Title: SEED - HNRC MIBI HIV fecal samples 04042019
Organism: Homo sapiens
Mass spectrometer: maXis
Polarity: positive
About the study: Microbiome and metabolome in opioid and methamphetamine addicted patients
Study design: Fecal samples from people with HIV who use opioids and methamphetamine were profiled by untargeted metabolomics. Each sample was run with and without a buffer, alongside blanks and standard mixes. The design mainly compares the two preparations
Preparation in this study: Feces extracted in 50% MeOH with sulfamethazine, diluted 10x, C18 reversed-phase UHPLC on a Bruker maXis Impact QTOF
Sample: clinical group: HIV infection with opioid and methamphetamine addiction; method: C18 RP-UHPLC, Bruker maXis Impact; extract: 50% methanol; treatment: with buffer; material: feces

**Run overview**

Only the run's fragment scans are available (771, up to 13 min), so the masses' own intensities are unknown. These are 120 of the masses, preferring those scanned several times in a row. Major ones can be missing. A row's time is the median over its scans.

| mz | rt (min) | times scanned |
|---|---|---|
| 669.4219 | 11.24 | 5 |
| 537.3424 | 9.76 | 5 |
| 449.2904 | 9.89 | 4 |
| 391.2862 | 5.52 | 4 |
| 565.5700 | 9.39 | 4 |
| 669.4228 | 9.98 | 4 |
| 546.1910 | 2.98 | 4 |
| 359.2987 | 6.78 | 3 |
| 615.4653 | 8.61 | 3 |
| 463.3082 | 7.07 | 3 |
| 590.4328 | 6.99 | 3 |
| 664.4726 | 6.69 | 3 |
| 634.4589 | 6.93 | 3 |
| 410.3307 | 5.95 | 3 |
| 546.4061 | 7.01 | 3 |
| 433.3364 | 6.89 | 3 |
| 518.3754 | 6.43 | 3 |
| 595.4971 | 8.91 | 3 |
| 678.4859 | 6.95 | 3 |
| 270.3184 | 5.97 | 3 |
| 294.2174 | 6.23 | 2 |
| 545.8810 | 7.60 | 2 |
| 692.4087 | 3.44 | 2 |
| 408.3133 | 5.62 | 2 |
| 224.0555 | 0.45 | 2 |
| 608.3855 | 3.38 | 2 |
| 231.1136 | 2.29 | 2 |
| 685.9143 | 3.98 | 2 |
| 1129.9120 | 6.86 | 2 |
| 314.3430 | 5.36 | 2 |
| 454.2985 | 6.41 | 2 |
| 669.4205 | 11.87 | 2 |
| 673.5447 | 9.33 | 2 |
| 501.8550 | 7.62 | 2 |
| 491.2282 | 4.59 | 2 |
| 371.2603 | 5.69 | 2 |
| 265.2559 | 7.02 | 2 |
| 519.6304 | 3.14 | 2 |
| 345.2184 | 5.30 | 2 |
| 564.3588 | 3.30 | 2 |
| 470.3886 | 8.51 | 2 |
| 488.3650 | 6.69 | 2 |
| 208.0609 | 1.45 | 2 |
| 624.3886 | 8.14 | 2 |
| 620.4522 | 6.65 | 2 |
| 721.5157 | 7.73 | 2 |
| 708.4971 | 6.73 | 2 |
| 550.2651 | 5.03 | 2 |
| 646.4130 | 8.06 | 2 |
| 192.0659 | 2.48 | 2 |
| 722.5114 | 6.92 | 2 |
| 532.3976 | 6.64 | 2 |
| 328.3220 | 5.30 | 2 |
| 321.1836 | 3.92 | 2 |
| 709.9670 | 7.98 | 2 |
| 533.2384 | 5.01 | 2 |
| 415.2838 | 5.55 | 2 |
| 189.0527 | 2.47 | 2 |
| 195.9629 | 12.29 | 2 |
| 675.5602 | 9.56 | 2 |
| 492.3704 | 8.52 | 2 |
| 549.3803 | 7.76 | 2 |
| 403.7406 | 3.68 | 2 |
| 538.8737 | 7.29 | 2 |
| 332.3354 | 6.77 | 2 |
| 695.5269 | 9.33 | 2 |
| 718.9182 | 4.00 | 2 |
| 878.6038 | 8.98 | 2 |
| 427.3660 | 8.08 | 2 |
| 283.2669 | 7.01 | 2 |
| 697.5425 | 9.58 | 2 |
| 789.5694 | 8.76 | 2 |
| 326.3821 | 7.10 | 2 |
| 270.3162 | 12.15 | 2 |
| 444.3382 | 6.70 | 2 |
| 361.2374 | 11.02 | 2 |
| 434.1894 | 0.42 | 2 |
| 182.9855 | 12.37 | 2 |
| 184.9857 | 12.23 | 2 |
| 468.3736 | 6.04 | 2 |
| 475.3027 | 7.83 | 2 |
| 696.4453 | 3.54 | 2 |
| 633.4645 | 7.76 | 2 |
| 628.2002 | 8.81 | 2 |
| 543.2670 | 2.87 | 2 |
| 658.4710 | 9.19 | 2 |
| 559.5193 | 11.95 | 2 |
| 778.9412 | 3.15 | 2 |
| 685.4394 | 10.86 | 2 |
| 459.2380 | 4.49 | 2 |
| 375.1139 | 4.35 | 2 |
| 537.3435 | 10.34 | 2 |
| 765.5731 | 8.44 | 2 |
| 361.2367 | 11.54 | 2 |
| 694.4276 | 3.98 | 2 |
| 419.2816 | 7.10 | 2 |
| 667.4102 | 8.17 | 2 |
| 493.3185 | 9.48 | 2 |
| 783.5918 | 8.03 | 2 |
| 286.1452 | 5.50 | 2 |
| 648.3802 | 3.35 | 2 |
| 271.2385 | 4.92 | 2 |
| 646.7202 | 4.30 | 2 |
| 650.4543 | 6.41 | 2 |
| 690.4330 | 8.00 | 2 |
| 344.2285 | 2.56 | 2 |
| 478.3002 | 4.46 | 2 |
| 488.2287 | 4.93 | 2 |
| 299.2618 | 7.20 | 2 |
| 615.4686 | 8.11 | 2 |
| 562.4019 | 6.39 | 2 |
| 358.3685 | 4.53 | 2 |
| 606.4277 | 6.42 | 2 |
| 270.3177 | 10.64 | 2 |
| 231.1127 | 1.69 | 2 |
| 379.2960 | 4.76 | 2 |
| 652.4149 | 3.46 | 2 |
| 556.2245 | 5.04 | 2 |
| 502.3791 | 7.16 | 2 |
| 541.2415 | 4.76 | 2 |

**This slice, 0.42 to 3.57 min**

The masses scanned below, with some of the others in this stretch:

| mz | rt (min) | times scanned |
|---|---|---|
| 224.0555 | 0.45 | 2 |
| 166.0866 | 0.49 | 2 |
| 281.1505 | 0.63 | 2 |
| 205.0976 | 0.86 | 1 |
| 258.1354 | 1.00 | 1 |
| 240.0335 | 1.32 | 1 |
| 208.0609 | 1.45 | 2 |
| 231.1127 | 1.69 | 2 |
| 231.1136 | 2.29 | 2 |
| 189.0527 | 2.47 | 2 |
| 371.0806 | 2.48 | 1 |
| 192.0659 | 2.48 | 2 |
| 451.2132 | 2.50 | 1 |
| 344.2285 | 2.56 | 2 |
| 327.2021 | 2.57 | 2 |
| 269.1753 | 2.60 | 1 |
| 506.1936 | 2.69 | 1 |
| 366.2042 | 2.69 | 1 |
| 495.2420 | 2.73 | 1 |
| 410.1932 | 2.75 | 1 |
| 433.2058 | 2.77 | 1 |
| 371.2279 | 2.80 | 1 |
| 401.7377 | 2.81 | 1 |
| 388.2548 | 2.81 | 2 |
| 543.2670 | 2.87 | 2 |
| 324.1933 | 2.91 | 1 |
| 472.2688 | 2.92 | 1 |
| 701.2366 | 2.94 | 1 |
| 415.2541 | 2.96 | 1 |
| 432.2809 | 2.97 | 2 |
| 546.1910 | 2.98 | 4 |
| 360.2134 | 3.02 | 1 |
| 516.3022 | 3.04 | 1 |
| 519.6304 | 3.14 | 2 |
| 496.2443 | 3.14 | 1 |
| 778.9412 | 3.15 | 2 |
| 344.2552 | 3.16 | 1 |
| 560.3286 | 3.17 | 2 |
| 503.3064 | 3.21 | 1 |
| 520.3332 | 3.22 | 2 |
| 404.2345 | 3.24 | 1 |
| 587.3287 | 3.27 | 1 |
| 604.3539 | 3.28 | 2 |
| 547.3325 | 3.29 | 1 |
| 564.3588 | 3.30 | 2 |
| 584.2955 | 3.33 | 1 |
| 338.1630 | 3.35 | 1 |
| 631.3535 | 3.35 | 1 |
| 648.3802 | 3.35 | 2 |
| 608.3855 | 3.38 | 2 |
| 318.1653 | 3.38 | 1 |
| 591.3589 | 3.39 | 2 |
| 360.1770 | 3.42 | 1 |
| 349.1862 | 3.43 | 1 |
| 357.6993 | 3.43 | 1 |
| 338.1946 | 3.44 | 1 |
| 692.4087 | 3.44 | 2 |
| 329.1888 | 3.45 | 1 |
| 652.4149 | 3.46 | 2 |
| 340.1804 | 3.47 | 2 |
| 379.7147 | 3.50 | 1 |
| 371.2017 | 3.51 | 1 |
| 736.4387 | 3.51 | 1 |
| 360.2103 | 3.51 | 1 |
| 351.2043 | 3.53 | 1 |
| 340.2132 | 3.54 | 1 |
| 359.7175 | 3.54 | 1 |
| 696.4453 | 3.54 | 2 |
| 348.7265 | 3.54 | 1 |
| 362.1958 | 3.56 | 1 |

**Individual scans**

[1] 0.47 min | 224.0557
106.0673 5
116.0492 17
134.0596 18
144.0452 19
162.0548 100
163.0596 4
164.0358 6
Ion C10H10NO5+, likely [M+H]+ of C10H9NO5; structure open. This scan alone may not settle the call.
Peak assignments: m/z 116.0492 C8H6N+; m/z 134.0596 C8H8NO+ (C2H2O4 lost); m/z 144.0452 C9H6NO+ (CH4O4 lost); m/z 162.0548 C9H8NO2+ (CH2O3 lost); m/z 164.0358 C8H6NO3+ (C2H4O2 lost)
Possible structures for C10H9NO5 [M+H]+ (probability): 2,3-dihydro-3,5-dihydroxy-2-oxo-3-indoleacetic acid, O=C(O)CC1(O)C(=O)Nc2ccc(O)cc21 (0.37); none of these (0.63)

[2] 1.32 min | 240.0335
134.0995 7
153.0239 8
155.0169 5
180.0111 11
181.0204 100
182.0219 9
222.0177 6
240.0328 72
Ion formula probably C10H10NO4S+.
Peak assignments: m/z 155.0169 C7H7O2S+ (C3H3NO2 lost); m/z 180.0111 C8H6NO2S+ (C2H4O2 lost); m/z 240.0328 C10H10NO4S+ precursor

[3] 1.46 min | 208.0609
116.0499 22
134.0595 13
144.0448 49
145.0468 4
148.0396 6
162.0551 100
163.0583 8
Ion C10H10NO4+, likely [M+H]+ of C10H9NO4; structure open. Class: Indoles and derivatives.
Peak assignments: m/z 116.0499 C8H6N+ (C2H4O4 lost); m/z 134.0595 C8H8NO+ (C2H2O3 lost); m/z 144.0448 C9H6NO+ (CH2O2 + H2O lost); m/z 148.0396 C8H6NO2+ (C2H4O2 lost); m/z 162.0551 C9H8NO2+ (CH2O2 lost)
Possible structures for C10H9NO4 [M+H]+ (probability): 2-(7-hydroxy-2-oxo-1,3-dihydroindol-3-yl)acetic acid, O=C(O)CC1C(=O)Nc2c(O)cccc21 (0.14); 2-(6-hydroxy-2-oxo-1,3-dihydroindol-3-yl)acetic acid, O=C(O)CC1C(=O)Nc2cc(O)ccc21 (0.05); 2-(5-hydroxy-2-oxo-1,3-dihydroindol-3-yl)acetic acid, O=C(O)CC1C(=O)Nc2ccc(O)cc21 (in silico) (0.03); none of these (0.78)

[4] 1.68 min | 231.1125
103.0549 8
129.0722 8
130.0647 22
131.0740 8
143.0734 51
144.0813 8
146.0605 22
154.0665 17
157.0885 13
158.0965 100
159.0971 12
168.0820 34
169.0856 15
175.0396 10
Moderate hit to Tetrahydroharman-3-carboxylic acid, c12[nH]c3ccccc3c1CC(C(=O)O)NC2C; C13H14N2O2 as [M+H]+. The formula is firmer than the structure. Compound class: Harmala alkaloids.
Peak assignments: m/z 130.0647 C9H8N+; m/z 144.0813 C10H10N+ (C3H5NO2 lost); m/z 146.0605 C9H8NO+ (C4H7NO lost); m/z 154.0665 C11H8N+ (C2H7NO2 lost); m/z 158.0965 C11H12N+ (C2H3NO2 lost); m/z 168.0820 C12H10N+ (CH5NO2 lost)

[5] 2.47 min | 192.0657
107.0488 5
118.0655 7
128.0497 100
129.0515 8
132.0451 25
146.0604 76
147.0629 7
Putatively (2-oxo-2,3-dihydro-1H-indol-3-yl)acetic acid (C10H9NO3, [M+H]+): O=C(O)CC1C(O)=Nc2ccccc21. Class: Organoheterocyclic compounds > Indoles and derivatives.
Peak assignments: m/z 118.0655 C8H8N+ (C2H2O3 lost); m/z 128.0497 C9H6N+ (CH2O2 + H2O lost); m/z 132.0451 C8H6NO+ (C2H4O2 lost); m/z 146.0604 C9H8NO+ (CH2O2 lost)

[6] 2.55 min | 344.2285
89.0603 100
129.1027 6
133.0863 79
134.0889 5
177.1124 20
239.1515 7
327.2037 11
C14H30O8, seen as [M+NH4]+; assigned to heptaethylene glycol, OCCOCCOCCOCCOCCOCCOCCO. Class: Organooxygen compounds.
Peak assignments: m/z 89.0603 C4H9O2+; m/z 177.1124 C8H17O4+; m/z 239.1515 C10H23O6+; m/z 327.2037 C14H31O8+ (NH3 lost)
Possible structures for C14H30O8 [M+NH4]+ (probability): heptaethylene glycol, OCCOCCOCCOCCOCCOCCOCCO (0.95); none of these (0.05)

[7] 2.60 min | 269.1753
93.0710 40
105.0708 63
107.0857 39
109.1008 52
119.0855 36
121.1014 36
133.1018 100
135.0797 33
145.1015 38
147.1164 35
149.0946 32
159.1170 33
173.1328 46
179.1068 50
Low-mass fragments fit 121.1014 C9H13+, 107.0857 C8H11+, 105.0708 C8H9+, 93.0710 C7H9+.

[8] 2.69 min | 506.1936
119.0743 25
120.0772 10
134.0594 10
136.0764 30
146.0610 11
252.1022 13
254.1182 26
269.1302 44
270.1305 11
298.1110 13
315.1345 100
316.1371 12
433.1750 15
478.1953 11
Ion C27H28N3O7+, likely [M+H]+ of C27H27N3O7; structure open. Class: Carboxylic acids and derivatives.
Peak assignments: m/z 134.0594 C8H8NO+; m/z 136.0764 C8H10NO+; m/z 146.0610 C9H8NO+; m/z 252.1022 C16H14NO2+; m/z 254.1182 C16H16NO2+; m/z 269.1302 C16H17N2O2+; m/z 315.1345 C17H19N2O4+; m/z 433.1750 C25H25N2O5+ (C2H3NO2 lost); m/z 478.1953 C26H28N3O6+ (CO lost)
Possible structures for C27H27N3O7 [M+H]+ (probability): NC1Cc2ccc(O)c(c2)Oc2ccc(cc2)CC(C(=O)O)NC(=O)C(Cc2ccc(O)cc2)NC1=O (in silico) (0.14); NC1Cc2ccc(cc2)Oc2cc(ccc2O)CC(C(=O)O)N=C(O)C(Cc2ccc(O)cc2)N=C1O (in silico) (0.03); none of these (0.83)

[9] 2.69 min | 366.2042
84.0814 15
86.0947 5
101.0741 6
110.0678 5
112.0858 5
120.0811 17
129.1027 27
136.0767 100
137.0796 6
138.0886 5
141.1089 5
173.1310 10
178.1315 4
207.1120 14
Ion C18H28N3O5+, likely [M+H]+ of C18H27N3O5; structure open.
Peak assignments: m/z 84.0814 C5H10N+; m/z 120.0811 C8H10N+; m/z 129.1027 C6H13N2O+; m/z 136.0767 C8H10NO+; m/z 138.0886 C3H12N3O3+; m/z 207.1120 C11H15N2O2+
Possible structures for C18H27N3O5 [M+H]+ (probability): Ala-Tyr-Leu, CC(C)CC(NC(=O)C(Cc1ccc(O)cc1)NC(=O)C(C)N)C(=O)O (0.05); Ala-Tyr-Ile, CCC(C)C(NC(=O)C(Cc1ccc(O)cc1)NC(=O)C(C)N)C(=O)O (0.04); Tyr-Ala-Leu, CC(C)CC(NC(=O)C(C)NC(=O)C(N)Cc1ccc(O)cc1)C(=O)O (0.04); none of these (0.87)

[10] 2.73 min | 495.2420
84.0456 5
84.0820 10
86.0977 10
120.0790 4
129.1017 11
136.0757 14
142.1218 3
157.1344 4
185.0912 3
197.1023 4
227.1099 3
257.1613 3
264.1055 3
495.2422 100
Low-mass fragments fit 86.0977 C5H12N+, 84.0820 C5H10N+, 84.0456 C4H6NO+. Often a marker: 86.0977 (leucine or isoleucine immonium), 84.0820 (lysine or pipecolate immonium), 84.0456 (glutamate or glutamine fragment); isomers are possible.

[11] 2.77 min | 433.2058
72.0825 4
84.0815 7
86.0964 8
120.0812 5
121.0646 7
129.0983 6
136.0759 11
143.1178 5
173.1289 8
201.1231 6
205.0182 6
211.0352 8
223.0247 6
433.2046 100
Low-mass fragments fit 120.0812 C8H10N+, 86.0964 C5H12N+, 84.0815 C5H10N+. Often a marker: 120.0812 (phenylalanine immonium), 86.0964 (leucine or isoleucine immonium), 84.0815 (lysine or pipecolate immonium); isomers are possible.

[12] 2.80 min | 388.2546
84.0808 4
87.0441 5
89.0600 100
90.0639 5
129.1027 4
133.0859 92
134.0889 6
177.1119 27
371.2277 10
Likely Octaethylene glycol, OCCOCCOCCOCCOCCOCCOCCOCCO (C16H34O9, [M+NH4]+). Class: Organooxygen compounds.
Peak assignments: m/z 87.0441 C4H7O2+; m/z 89.0600 C4H9O2+; m/z 177.1119 C8H17O4+; m/z 371.2277 C16H35O9+ (NH3 lost)
Possible structures for C16H34O9 [M+NH4]+ (probability): Octaethylene glycol, OCCOCCOCCOCCOCCOCCOCCOCCO (0.88); none of these (0.12)

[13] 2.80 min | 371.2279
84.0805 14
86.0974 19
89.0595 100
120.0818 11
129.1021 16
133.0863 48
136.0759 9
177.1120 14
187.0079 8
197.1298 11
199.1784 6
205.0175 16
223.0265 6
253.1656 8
Elutes with scan 12, and the two masses fit one molecule, C16H34O9, as [M+NH4]+ there and [M+H]+ here. Without that clue: Low-mass fragments fit 120.0818 C8H10N+, 89.0595 C4H9O2+, 86.0974 C5H12N+, 84.0805 C5H10N+. Often a marker: 89.0595 (polyethylene glycol unit), 86.0974 (leucine or isoleucine immonium); isomers are possible.

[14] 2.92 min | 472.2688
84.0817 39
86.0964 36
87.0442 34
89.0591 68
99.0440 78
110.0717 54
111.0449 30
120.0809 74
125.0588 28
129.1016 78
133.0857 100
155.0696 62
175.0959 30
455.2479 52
Low-mass fragments fit 120.0809 C8H10N+, 89.0591 C4H9O2+, 87.0442 C4H7O2+, 86.0964 C5H12N+, 84.0817 C5H10N+. Often a marker: 120.0809 (phenylalanine immonium), 89.0591 (polyethylene glycol unit), 86.0964 (leucine or isoleucine immonium); isomers are possible.

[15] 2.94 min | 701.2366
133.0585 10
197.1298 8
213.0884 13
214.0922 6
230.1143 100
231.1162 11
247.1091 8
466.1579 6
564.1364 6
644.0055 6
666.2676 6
Tentative formulas, best first: C38H36ClF2N4O5+ 0.56. Top candidate: [M+H]+ of C38H35ClF2N4O5.

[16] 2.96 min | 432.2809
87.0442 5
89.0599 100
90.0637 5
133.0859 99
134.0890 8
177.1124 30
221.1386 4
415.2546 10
Likely Nonaethylene glycol, OCCOCCOCCOCCOCCOCCOCCOCCOCCO (C18H38O10, [M+NH4]+). Class: Organooxygen compounds.
Peak assignments: m/z 87.0442 C4H7O2+; m/z 89.0599 C4H9O2+; m/z 177.1124 C8H17O4+; m/z 221.1386 C10H21O5+; m/z 415.2546 C18H39O10+ (NH3 lost)
Possible structures for C18H38O10 [M+NH4]+ (probability): Nonaethylene glycol, OCCOCCOCCOCCOCCOCCOCCOCCOCCO (0.88); none of these (0.12)

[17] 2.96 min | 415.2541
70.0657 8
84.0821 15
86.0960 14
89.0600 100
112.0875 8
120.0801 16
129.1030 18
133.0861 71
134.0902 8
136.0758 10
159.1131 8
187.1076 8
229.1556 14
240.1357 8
Comes out with scan 16, and the two masses fit one molecule, C18H38O10, as [M+NH4]+ there and [M+H]+ here. Without that clue: Low-mass fragments fit 89.0600 C4H9O2+, 86.0960 C5H12N+, 84.0821 C5H10N+, 70.0657 C4H8N+. Often a marker: 89.0600 (polyethylene glycol unit); isomers are possible.

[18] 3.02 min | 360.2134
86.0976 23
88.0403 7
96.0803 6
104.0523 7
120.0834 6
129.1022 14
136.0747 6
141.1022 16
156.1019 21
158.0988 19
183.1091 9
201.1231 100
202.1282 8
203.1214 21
Ion C16H30N3O6+, likely [M+H]+ of C16H29N3O6; structure open. Class: Polypeptides.
Peak assignments: m/z 86.0976 C5H12N+; m/z 88.0403 C3H6NO2+; m/z 96.0803 C6H10N+; m/z 129.1022 C6H13N2O+; m/z 141.1022 C7H13N2O+; m/z 156.1019 C8H14NO2+; m/z 201.1231 C9H17N2O3+

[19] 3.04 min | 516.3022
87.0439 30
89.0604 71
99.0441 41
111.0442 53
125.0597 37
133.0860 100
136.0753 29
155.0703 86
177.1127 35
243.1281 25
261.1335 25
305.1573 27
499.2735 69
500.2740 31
Composition C22H46NO12+; not identified further.
Peak assignments: m/z 87.0439 C4H7O2+; m/z 89.0604 C4H9O2+; m/z 99.0441 C5H7O2+; m/z 111.0442 C6H7O2+; m/z 125.0597 C7H9O2+; m/z 155.0703 C8H11O3+; m/z 177.1127 C8H17O4+; m/z 261.1335 C12H21O6+; m/z 499.2735 C22H43O12+ (NH3 lost)

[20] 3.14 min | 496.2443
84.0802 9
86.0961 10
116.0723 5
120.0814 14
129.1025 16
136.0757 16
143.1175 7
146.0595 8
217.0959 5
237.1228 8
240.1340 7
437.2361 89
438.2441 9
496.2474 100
Ion formula probably C27H34N3O6+. This scan alone may not settle the call.

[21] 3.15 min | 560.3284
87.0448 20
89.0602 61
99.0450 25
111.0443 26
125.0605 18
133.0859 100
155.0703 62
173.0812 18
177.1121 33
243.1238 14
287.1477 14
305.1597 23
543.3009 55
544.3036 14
Ion C24H50NO13+, likely [M+NH4]+ of C24H46O13; structure open.
Peak assignments: m/z 87.0448 C4H7O2+; m/z 89.0602 C4H9O2+; m/z 99.0450 C5H7O2+; m/z 111.0443 C6H7O2+; m/z 125.0605 C7H9O2+; m/z 155.0703 C8H11O3+; m/z 173.0812 C8H13O4+; m/z 177.1121 C8H17O4+; m/z 243.1238 C12H19O5+; m/z 287.1477 C14H23O6+; m/z 305.1597 C14H25O7+; m/z 543.3009 C24H47O13+ (NH3 lost)

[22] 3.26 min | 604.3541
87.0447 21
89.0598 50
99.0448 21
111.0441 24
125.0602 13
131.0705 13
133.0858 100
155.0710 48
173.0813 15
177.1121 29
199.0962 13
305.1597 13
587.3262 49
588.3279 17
Ion C26H54NO14+, likely [M+NH4]+ of C26H50O14; structure open.
Peak assignments: m/z 87.0447 C4H7O2+; m/z 89.0598 C4H9O2+; m/z 99.0448 C5H7O2+; m/z 111.0441 C6H7O2+; m/z 125.0602 C7H9O2+; m/z 131.0705 C6H11O3+; m/z 155.0710 C8H11O3+; m/z 173.0813 C8H13O4+; m/z 177.1121 C8H17O4+; m/z 199.0962 C10H15O4+; m/z 305.1597 C14H25O7+; m/z 587.3262 C26H51O14+ (NH3 lost)

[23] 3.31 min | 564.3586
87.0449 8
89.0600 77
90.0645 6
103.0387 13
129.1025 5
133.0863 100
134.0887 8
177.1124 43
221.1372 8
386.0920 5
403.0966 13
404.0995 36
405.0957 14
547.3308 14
Level 3: C24H50O13 | [M+NH4]+ | dodecaethylene glycol or isomer | OCCOCCOCCOCCOCCOCCOCCOCCOCCOCCOCCOCCO. Belongs to Organooxygen compounds.
Peak assignments: m/z 87.0449 C4H7O2+; m/z 89.0600 C4H9O2+; m/z 177.1124 C8H17O4+; m/z 547.3308 C24H51O13+ (NH3 lost)

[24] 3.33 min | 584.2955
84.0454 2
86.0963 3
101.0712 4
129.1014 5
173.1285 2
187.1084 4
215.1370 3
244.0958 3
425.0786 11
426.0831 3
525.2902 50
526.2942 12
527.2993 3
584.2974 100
Low-mass fragments fit 101.0712 C4H9N2O+, 86.0963 C5H12N+.

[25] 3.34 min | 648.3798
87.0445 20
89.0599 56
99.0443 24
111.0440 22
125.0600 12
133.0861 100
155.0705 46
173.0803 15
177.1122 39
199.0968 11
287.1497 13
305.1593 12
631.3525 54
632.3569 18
Ion C28H58NO15+, likely [M+NH4]+ of C28H54O15; structure open.
Peak assignments: m/z 87.0445 C4H7O2+; m/z 89.0599 C4H9O2+; m/z 99.0443 C5H7O2+; m/z 111.0440 C6H7O2+; m/z 125.0600 C7H9O2+; m/z 155.0705 C8H11O3+; m/z 173.0803 C8H13O4+; m/z 177.1122 C8H17O4+; m/z 199.0968 C10H15O4+; m/z 287.1497 C14H23O6+; m/z 305.1593 C14H25O7+; m/z 631.3525 C28H55O15+ (NH3 lost)
Possible structures for C28H54O15 [M+NH4]+ (probability): OCCOCCOCCOCCOCCOCCOC1COC2C(OCCOCCOCCOCCOCCO)COC12 (in silico) (0.08); O=C(O)CCCCC(=O)OCCOCCOCCOCCOCCOCCOCCOCCOCCOCCOCCO (0.05); none of these (0.87)

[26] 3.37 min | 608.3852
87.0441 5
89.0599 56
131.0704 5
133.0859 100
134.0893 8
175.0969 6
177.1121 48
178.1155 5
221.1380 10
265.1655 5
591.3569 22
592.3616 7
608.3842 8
Tentative: HO-PEG13-OH (C26H54O14, [M+NH4]+), C(COCCOCCOCCOCCOCCOCCOCCOCCOCCOCCOCCO)OCCO, or a close isomer.
Peak assignments: m/z 87.0441 C4H7O2+; m/z 89.0599 C4H9O2+; m/z 177.1121 C8H17O4+; m/z 221.1380 C10H21O5+; m/z 265.1655 C12H25O6+; m/z 608.3842 C26H58NO14+ precursor

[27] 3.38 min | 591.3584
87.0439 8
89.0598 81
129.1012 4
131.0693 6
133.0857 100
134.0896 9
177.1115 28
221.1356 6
Elutes with scan 26, and together they fit one molecule, C26H54O14, as [M+NH4]+ there and [M+H]+ here. C26H54O14, seen as [M+H]+. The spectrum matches HO-PEG13-OH, OCCOCCOCCOCCOCCOCCOCCOCCOCCOCCOCCOCCOCCO (MSI level 2). Isomers are not excluded.
Peak assignments: m/z 87.0439 C4H7O2+; m/z 89.0598 C4H9O2+; m/z 177.1115 C8H17O4+

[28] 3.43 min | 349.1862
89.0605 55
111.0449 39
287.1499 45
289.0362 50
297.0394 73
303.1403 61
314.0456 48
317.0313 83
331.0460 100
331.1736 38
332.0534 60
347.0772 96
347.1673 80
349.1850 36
Neutral losses: H2O to 331.1736. Low-mass fragments fit 89.0605 C4H9O2+. Often a marker: 89.0605 (polyethylene glycol unit); isomers are possible.

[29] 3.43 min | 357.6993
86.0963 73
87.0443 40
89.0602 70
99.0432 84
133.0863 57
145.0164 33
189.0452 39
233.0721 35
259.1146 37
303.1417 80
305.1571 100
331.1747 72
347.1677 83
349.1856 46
Low-mass fragments fit 89.0602 C4H9O2+, 87.0443 C4H7O2+, 86.0963 C5H12N+. Often a marker: 89.0602 (polyethylene glycol unit), 86.0963 (leucine or isoleucine immonium); isomers are possible.

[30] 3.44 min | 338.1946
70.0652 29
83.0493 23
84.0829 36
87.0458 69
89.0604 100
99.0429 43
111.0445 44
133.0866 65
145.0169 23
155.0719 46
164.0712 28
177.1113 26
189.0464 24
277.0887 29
Low-mass fragments fit 89.0604 C4H9O2+, 70.0652 C4H8N+. Often a marker: 89.0604 (polyethylene glycol unit), 70.0652 (proline immonium); isomers are possible.

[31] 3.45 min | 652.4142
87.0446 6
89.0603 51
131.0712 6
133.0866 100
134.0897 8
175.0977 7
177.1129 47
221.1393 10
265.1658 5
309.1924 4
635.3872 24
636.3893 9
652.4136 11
Tentative: HO-PEG14-OH (C28H58O15, [M+NH4]+), O(CCOCCOCCOCCO)CCOCCOCCOCCOCCOCCOCCOCCOCCOCCO, or a close isomer.
Peak assignments: m/z 87.0446 C4H7O2+; m/z 89.0603 C4H9O2+; m/z 131.0712 C6H11O3+; m/z 175.0977 C8H15O4+; m/z 177.1129 C8H17O4+; m/z 221.1393 C10H21O5+; m/z 309.1924 C14H29O7+; m/z 635.3872 C28H59O15+ (NH3 lost); m/z 652.4136 C28H62NO15+ precursor

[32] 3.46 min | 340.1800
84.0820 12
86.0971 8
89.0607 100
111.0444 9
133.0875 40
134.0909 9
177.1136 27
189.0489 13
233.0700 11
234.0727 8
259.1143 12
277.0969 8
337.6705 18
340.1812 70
Ion formula probably C14H30NO6S+. This scan alone may not settle the call.
Peak assignments: m/z 84.0820 C5H10N+; m/z 86.0971 C5H12N+; m/z 89.0607 C4H9O2+; m/z 111.0444 C6H7O2+; m/z 177.1136 C8H17O4+; m/z 340.1812 C14H30NO6S+ precursor

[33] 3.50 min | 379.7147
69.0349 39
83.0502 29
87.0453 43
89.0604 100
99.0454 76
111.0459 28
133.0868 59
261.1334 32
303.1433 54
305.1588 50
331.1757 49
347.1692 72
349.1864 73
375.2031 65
Low-mass fragments fit 99.0454 C5H7O2+, 89.0604 C4H9O2+, 87.0453 C4H7O2+, 83.0502 C5H7O+, 69.0349 C4H5O+. Often a marker: 89.0604 (polyethylene glycol unit); isomers are possible.

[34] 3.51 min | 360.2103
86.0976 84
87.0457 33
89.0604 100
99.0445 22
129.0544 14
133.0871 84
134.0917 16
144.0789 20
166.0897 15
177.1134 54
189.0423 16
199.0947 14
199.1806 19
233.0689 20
Low-mass fragments fit 89.0604 C4H9O2+, 87.0457 C4H7O2+, 86.0976 C5H12N+. Often a marker: 89.0604 (polyethylene glycol unit), 86.0976 (leucine or isoleucine immonium); isomers are possible.

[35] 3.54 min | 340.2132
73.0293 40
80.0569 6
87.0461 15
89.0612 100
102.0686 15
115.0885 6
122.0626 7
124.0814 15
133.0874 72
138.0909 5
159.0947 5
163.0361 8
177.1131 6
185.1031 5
Tentative formulas, best first: C18H30NO5+ 0.62. Under C18H30NO5+: assigned ions: 138.0909 C8H12NO+, 73.0293 C3H5O2+.

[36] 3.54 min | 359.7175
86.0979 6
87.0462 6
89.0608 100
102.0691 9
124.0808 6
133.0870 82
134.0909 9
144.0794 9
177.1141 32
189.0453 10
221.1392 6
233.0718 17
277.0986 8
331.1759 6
Low-mass fragments fit 89.0608 C4H9O2+, 86.0979 C5H12N+. Often a marker: 89.0608 (polyethylene glycol unit); isomers are possible.

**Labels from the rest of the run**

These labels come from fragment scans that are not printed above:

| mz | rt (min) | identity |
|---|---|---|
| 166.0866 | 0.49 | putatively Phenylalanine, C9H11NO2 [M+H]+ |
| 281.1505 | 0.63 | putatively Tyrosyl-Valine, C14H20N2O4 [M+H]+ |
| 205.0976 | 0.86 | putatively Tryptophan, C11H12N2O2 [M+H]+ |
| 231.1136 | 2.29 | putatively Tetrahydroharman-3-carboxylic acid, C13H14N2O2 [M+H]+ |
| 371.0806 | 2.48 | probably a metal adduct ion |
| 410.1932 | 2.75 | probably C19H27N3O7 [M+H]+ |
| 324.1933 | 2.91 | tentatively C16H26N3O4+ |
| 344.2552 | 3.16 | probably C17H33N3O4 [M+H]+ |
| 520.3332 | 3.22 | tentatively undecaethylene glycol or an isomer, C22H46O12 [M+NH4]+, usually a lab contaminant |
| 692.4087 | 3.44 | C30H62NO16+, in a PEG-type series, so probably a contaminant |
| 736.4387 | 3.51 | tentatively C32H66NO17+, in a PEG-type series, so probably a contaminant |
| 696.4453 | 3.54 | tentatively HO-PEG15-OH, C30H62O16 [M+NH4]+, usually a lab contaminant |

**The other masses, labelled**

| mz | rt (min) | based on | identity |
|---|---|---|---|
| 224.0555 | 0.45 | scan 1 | probably C10H9NO5 [M+H]+ |
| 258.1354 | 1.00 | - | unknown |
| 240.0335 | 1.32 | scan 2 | tentatively C10H10NO4S+ |
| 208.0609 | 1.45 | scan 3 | probably C10H9NO4 [M+H]+ |
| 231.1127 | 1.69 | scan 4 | tentatively Tetrahydroharman-3-carboxylic acid or an isomer, C13H14N2O2 [M+H]+ |
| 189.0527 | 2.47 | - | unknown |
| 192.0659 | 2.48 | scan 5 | putatively (2-oxo-2,3-dihydro-1H-indol-3-yl)acetic acid, C10H9NO3 [M+H]+ |
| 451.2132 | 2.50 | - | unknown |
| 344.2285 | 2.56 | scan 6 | heptaethylene glycol, C14H30O8 [M+NH4]+, usually a lab contaminant |
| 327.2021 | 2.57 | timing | probably [M+H]+ of the molecule that gives 344.2285 (heptaethylene glycol), usually a lab contaminant |
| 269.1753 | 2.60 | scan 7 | unknown |
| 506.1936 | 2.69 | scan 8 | probably C27H27N3O7 [M+H]+ |
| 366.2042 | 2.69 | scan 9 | probably C18H27N3O5 [M+H]+ |
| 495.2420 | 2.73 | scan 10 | unknown |
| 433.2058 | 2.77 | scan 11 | unknown |
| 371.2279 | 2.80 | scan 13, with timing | probably [M+H]+ of the molecule that gives 388.2548 (likely Octaethylene glycol), usually a lab contaminant |
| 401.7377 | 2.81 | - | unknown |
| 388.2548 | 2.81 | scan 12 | likely Octaethylene glycol, C16H34O9 [M+NH4]+, usually a lab contaminant |
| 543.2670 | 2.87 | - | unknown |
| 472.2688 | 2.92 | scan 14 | unknown |
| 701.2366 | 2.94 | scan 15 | unknown |
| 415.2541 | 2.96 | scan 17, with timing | probably [M+H]+ of the molecule that gives 432.2809 (likely Nonaethylene glycol), usually a lab contaminant |
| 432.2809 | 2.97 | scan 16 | likely Nonaethylene glycol, C18H38O10 [M+NH4]+, usually a lab contaminant |
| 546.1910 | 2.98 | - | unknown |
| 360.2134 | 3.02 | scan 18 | probably C16H29N3O6 [M+H]+ |
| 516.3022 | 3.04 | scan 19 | C22H46NO12+, in a PEG-type series, so probably a contaminant |
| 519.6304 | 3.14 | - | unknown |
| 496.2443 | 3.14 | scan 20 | tentatively C27H34N3O6+ |
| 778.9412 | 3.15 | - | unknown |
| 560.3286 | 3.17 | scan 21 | probably C24H46O13 [M+NH4]+, in a PEG-type series, so probably a contaminant |
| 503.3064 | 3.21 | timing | probably [M+H]+ of the molecule that gives 520.3332 (tentatively undecaethylene glycol or an isomer), usually a lab contaminant |
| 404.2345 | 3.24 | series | likely a PEG-type polymer or detergent, in a series 44.026 Da apart in neutral mass |
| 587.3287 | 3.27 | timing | probably [M+H]+ of the molecule that gives 604.3539 (C26H50O14), in a PEG-type series, so probably a contaminant |
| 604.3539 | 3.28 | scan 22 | probably C26H50O14 [M+NH4]+, in a PEG-type series, so probably a contaminant |
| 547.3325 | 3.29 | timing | probably [M+H]+ of the molecule that gives 564.3588 (tentatively dodecaethylene glycol or an isomer), usually a lab contaminant |
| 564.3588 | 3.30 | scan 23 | tentatively dodecaethylene glycol or an isomer, C24H50O13 [M+NH4]+, usually a lab contaminant |
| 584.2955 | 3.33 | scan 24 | unknown |
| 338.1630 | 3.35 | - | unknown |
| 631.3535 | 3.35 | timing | probably [M+H]+ of the molecule that gives 648.3802 (C28H54O15), in a PEG-type series, so probably a contaminant |
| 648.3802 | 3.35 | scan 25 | probably C28H54O15 [M+NH4]+, in a PEG-type series, so probably a contaminant |
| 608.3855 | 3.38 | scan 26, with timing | probably [M+NH4]+ of the molecule that gives 591.3589 (putatively HO-PEG13-OH), usually a lab contaminant |
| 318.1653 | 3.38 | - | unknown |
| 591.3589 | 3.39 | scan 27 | putatively HO-PEG13-OH, C26H54O14 [M+H]+, usually a lab contaminant |
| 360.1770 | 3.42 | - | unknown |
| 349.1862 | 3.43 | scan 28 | unknown |
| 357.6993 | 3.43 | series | likely a PEG-type polymer or detergent, in a series 44.026 Da apart in neutral mass |
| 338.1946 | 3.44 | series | likely a PEG-type polymer or detergent, in a series 44.026 Da apart in neutral mass |
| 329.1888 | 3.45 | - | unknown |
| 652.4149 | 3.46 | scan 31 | tentatively HO-PEG14-OH or an isomer, C28H58O15 [M+NH4]+, usually a lab contaminant |
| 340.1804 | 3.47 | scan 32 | tentatively C14H30NO6S+ |
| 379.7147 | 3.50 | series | likely a PEG-type polymer or detergent, in a series 44.026 Da apart in neutral mass |
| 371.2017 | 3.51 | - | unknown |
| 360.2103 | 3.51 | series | likely a PEG-type polymer or detergent, in a series 44.026 Da apart in neutral mass |
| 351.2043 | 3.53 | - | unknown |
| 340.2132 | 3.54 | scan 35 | unknown |
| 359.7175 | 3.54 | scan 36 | unknown |
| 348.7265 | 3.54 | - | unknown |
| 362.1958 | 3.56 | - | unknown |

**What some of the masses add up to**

- At 2.56 min, 2 masses probably come from one molecule, heptaethylene glycol (C14H30O8), usually a lab contaminant: 344.2285 [M+NH4]+ and 327.2021 [M+H]+.
- At 2.81 min, 2 masses probably come from one molecule, likely Octaethylene glycol (C16H34O9), usually a lab contaminant: 388.2548 [M+NH4]+ and 371.2279 [M+H]+.
- At 2.97 min, 2 masses probably come from one molecule, likely Nonaethylene glycol (C18H38O10), usually a lab contaminant: 432.2809 [M+NH4]+ and 415.2541 [M+H]+.
- At 3.22 min, 2 masses probably come from one molecule, tentatively undecaethylene glycol or an isomer (C22H46O12), usually a lab contaminant: 520.3332 [M+NH4]+ and 503.3064 [M+H]+.
- At 3.28 min, 2 masses probably come from one molecule, C26H50O14, in a PEG-type series, so probably a contaminant: 604.3539 [M+NH4]+ and 587.3287 [M+H]+.
- At 3.30 min, 2 masses probably come from one molecule, tentatively dodecaethylene glycol or an isomer (C24H50O13), usually a lab contaminant: 564.3588 [M+NH4]+ and 547.3325 [M+H]+.
- At 3.35 min, 2 masses probably come from one molecule, C28H54O15, in a PEG-type series, so probably a contaminant: 648.3802 [M+NH4]+ and 631.3535 [M+H]+.
- At 3.39 min, 2 masses probably come from one molecule, putatively HO-PEG13-OH (C26H54O14), usually a lab contaminant: 591.3589 [M+H]+ and 608.3855 [M+NH4]+.